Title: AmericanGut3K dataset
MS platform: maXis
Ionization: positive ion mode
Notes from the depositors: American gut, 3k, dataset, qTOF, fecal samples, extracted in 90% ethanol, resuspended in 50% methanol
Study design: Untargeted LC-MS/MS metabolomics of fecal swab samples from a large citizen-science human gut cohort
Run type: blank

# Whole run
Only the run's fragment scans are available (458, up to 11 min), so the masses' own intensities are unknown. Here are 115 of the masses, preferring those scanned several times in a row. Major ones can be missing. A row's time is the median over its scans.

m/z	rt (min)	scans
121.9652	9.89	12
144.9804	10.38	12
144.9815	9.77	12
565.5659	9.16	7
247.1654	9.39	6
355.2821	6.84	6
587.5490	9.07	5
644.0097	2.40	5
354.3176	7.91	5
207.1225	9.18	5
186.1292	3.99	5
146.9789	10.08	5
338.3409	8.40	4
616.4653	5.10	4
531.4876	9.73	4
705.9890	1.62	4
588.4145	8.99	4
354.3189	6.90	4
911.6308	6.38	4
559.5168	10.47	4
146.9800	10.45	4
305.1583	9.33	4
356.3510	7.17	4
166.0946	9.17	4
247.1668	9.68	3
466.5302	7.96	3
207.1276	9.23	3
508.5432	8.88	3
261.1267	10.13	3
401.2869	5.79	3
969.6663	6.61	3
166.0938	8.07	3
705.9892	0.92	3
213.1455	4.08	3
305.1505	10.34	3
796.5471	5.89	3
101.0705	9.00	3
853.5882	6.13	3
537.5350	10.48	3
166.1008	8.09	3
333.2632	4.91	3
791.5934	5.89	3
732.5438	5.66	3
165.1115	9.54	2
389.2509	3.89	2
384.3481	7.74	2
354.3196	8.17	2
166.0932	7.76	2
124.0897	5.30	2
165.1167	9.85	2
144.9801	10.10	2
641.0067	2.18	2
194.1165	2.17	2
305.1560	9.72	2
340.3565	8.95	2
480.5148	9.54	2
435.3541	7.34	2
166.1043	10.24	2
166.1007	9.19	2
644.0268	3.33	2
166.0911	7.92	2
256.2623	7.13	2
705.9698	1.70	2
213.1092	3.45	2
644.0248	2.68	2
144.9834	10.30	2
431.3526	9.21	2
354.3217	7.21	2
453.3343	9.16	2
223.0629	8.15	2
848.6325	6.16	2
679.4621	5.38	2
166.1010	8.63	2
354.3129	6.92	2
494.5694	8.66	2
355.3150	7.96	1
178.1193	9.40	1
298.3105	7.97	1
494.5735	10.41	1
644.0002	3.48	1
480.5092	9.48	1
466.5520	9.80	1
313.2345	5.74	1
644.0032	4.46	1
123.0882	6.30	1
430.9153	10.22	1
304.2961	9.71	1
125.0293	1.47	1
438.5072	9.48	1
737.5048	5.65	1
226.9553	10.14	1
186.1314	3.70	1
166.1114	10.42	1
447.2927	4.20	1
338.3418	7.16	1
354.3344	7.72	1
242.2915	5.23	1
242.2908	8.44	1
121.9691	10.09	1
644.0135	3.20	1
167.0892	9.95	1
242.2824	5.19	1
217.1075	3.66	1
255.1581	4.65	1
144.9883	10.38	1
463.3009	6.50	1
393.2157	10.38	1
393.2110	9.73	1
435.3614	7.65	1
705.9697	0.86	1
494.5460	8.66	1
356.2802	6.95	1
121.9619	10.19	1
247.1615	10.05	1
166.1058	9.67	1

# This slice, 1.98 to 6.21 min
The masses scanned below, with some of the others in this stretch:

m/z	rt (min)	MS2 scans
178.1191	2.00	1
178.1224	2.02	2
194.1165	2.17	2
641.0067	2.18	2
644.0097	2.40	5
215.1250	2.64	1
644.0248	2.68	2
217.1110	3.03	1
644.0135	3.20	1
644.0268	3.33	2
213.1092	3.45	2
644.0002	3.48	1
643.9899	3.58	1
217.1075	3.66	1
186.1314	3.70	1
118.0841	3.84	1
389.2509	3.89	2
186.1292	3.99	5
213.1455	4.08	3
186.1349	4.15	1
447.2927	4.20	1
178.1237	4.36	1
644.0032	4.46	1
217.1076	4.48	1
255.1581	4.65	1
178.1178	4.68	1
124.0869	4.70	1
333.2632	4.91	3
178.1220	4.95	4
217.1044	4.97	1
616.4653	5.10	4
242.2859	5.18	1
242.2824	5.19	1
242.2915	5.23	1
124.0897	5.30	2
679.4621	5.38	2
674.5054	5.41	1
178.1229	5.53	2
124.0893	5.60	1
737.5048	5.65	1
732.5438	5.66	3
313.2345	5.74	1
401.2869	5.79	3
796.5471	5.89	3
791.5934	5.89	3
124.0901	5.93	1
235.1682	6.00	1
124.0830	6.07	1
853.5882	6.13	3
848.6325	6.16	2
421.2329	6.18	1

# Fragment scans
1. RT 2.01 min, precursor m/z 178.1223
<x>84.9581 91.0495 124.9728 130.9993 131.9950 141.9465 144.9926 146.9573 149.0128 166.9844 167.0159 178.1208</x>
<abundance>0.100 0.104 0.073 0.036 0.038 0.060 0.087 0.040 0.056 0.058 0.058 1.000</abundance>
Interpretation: Ion formula C11H16NO+; adduct and structure open. This scan alone may not settle the call.

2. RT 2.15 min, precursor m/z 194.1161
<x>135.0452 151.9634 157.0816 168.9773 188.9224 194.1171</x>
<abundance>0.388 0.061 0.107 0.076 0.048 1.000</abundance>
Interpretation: Ion formula probably C11H16NO2+. This scan alone may not settle the call.

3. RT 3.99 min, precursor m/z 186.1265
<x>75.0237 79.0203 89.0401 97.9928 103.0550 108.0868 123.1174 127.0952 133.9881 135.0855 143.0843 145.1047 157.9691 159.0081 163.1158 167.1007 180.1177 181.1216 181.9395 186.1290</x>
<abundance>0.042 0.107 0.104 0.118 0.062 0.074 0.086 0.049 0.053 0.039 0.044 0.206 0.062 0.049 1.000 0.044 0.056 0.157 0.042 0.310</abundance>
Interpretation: Small ions: 123.1174 C9H15+, 103.0550 C8H7+.

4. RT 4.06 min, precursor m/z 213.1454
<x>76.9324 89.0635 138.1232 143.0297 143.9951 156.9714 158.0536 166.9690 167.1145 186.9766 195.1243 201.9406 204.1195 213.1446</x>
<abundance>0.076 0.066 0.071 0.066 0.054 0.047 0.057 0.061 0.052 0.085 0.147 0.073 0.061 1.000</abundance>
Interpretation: Ion formula C10H22NaO3+; adduct and structure open. This ion alone may not settle the call.

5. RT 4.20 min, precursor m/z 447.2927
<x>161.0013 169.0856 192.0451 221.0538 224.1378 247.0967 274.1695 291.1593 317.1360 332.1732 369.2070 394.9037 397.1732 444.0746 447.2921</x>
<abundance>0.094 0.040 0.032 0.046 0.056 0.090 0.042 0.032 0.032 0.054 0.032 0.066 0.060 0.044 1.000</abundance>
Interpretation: Ion formula probably C21H44NaO8+. This ion alone may not settle the call.

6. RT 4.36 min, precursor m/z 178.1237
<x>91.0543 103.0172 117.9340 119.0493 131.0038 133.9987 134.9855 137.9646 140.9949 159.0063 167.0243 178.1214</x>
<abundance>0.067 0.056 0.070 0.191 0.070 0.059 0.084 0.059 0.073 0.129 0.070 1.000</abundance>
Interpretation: Ion formula C11H16NO+; adduct and structure open. This scan alone may not settle the call.

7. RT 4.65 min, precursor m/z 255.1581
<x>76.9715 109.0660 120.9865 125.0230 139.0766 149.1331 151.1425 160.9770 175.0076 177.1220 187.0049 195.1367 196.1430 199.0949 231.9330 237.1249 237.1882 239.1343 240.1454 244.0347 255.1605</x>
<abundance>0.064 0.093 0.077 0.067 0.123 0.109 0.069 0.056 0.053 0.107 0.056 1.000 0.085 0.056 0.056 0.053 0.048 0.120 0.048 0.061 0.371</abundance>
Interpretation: Ion formula C12H24NaO4+; adduct and structure open. This scan alone may not settle the call.
Assigned peaks:
m/z 199.0949 C8H16NaO4+ (C4H8 lost)
m/z 195.1367 C12H19O2+
m/z 149.1331 C11H17+

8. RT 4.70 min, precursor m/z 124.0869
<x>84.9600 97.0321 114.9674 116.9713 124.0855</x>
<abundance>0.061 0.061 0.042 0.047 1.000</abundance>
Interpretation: C6H10N3+; most likely C6H9N3 as [M+H]+. No structure assigned.

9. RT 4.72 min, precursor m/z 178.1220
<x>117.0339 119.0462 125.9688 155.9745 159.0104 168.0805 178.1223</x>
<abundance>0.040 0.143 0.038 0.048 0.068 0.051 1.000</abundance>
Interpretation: Ion formula C11H16NO+; adduct and structure open. This scan alone may not settle the call.

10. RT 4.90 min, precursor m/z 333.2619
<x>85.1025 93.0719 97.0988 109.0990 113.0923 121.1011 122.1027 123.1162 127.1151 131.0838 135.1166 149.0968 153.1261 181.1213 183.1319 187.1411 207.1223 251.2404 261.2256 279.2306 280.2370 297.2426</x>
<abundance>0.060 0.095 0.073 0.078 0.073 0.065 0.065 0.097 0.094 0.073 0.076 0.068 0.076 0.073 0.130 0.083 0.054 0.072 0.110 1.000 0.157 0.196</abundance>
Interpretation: C18H37O5+; most likely C18H36O5 as [M+H]+. No structure assigned. This scan alone may not settle the call.
Assigned peaks:
m/z 297.2426 C18H33O3+ (2 H2O lost)
m/z 279.2306 C18H31O2+ (3 H2O lost)
m/z 207.1223 C9H19O5+
m/z 181.1213 C11H17O2+
m/z 153.1261 C10H17O+
m/z 149.0968 C10H13O+
m/z 135.1166 C10H15+
m/z 123.1162 C9H15+
m/z 121.1011 C9H13+

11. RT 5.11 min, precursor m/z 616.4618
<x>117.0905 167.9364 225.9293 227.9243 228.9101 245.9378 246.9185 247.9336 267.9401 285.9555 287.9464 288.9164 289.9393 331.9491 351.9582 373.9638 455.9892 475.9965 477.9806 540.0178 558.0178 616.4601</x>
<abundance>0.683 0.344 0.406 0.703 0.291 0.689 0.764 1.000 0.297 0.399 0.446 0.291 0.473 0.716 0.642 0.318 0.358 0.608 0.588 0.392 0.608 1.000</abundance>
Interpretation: Ion formula probably C30H66NO11+. This scan alone may not settle the call. Much of the strong signal is not assigned to this ion.

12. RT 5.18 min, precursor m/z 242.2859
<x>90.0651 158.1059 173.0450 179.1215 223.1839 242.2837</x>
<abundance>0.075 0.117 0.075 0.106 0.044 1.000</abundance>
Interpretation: Ion formula probably C16H36N+. This scan alone may not settle the call.

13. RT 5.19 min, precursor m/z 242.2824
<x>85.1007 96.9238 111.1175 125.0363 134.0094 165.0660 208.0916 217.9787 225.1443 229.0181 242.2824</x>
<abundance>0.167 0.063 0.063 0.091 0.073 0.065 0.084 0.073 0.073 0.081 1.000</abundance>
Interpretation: Ion formula C16H36N+; adduct and structure open. This scan alone may not settle the call.

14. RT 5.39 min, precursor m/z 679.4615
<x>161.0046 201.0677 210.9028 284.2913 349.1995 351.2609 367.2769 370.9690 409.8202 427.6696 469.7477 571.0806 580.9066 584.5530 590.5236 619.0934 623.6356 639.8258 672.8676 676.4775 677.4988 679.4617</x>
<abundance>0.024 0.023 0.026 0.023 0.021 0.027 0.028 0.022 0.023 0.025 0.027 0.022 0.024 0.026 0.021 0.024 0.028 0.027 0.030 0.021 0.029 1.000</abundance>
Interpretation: Ion formula probably C33H68NaO12+. This ion alone may not settle the call.

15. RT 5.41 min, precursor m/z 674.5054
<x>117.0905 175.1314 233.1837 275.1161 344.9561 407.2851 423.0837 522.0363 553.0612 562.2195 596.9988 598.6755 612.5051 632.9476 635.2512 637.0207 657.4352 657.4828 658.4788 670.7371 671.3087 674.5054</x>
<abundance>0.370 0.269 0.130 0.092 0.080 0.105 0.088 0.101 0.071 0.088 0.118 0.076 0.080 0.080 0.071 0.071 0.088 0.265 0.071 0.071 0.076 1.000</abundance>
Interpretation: Ion formula probably C33H72NO12+. This scan alone may not settle the call.

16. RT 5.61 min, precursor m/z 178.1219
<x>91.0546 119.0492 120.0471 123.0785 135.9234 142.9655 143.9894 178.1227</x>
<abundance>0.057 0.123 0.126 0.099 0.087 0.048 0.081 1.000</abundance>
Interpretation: Ion formula C11H16NO+; adduct and structure open. This scan alone may not settle the call.

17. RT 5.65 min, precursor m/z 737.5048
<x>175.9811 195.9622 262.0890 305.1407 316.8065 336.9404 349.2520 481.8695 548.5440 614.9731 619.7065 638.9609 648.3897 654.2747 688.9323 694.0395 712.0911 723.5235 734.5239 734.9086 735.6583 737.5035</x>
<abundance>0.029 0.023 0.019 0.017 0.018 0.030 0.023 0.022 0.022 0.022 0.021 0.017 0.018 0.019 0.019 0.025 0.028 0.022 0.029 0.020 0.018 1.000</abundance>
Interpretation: Ion formula probably C36H74NaO13+. This ion alone may not settle the call.

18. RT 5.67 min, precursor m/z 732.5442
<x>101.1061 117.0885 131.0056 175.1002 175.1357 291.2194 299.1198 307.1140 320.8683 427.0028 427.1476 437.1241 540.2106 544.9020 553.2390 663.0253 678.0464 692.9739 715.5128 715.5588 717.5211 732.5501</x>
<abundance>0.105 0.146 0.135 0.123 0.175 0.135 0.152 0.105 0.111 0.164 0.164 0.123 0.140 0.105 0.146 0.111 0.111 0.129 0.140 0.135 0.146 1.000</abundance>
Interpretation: Ion formula probably C36H78NO13+. This scan alone may not settle the call.

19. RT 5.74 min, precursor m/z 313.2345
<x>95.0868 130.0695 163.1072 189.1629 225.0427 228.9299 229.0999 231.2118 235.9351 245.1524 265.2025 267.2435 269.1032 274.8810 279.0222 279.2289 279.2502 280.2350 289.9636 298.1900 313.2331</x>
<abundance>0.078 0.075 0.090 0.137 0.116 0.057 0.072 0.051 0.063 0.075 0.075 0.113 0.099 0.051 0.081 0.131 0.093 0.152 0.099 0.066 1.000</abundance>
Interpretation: Ion formula C16H34NaO4+; adduct and structure open. This ion alone may not settle the call.

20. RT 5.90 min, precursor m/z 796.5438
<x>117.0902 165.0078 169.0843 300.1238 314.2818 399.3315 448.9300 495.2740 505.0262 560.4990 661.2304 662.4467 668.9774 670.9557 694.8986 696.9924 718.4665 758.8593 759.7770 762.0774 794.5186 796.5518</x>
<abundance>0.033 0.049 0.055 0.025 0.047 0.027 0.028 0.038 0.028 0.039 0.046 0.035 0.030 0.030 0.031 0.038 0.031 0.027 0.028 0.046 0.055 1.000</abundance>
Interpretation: Ion formula probably C42H80NNaO9P+. This ion alone may not settle the call.

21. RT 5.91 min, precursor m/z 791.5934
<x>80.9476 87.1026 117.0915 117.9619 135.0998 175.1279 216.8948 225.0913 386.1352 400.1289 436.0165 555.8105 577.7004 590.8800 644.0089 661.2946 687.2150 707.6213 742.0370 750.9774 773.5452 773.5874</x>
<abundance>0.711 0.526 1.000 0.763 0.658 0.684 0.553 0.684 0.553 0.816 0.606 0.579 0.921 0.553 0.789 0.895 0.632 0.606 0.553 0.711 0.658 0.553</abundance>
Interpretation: Ion formula probably C42H84N2O9P+. This scan alone may not settle the call.

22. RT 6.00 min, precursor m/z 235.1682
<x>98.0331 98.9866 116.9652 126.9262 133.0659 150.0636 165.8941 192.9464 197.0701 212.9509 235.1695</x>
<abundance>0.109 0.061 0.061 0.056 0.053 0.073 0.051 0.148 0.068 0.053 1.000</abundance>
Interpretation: Ion formula probably C15H23O2+. This scan alone may not settle the call.

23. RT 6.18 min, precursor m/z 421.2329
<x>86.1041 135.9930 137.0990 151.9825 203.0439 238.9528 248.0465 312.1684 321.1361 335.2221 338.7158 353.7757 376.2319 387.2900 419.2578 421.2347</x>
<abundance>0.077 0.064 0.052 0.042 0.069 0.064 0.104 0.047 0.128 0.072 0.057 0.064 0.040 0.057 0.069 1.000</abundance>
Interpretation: Ion formula probably C18H39NaO7P+.

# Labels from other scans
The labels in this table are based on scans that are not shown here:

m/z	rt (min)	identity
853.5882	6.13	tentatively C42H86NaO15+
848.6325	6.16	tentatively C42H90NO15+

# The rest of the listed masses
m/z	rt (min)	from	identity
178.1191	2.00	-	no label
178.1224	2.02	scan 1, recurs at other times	probably C11H16NO+ (perhaps background, or a peak's tail)
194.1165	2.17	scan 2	tentatively C11H16NO2+
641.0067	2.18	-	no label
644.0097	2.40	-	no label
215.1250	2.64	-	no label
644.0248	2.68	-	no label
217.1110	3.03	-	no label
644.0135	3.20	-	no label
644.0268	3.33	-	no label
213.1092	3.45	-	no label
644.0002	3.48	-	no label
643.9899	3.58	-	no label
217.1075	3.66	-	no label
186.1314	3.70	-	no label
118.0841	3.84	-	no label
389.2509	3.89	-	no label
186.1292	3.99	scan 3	no label
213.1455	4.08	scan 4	probably C10H22NaO3+
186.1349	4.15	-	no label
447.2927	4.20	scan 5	tentatively C21H44NaO8+
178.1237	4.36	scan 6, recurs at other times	probably C11H16NO+ (perhaps background, or a peak's tail)
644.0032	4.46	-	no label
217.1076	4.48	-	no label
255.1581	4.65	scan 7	probably C12H24NaO4+
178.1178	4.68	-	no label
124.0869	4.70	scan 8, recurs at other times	probably C6H9N3 [M+H]+ (perhaps background, or a peak's tail)
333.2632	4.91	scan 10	probably C18H36O5 [M+H]+
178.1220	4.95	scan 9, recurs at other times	probably C11H16NO+ (perhaps background, or a peak's tail)
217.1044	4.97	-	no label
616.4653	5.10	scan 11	tentatively C30H66NO11+ (the spectrum may be mixed)
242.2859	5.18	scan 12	tentatively C16H36N+
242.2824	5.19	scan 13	probably C16H36N+
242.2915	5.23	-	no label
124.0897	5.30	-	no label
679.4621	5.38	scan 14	tentatively C33H68NaO12+
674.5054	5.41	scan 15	tentatively C33H72NO12+
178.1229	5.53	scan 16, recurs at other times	probably C11H16NO+ (perhaps background, or a peak's tail)
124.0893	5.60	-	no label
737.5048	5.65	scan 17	tentatively C36H74NaO13+
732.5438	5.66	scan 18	tentatively C36H78NO13+
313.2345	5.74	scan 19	probably C16H34NaO4+
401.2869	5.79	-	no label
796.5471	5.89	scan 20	tentatively C42H80NNaO9P+
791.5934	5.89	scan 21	tentatively C42H84N2O9P+
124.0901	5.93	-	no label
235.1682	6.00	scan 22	tentatively C15H23O2+
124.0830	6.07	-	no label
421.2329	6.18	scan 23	tentatively C18H39NaO7P+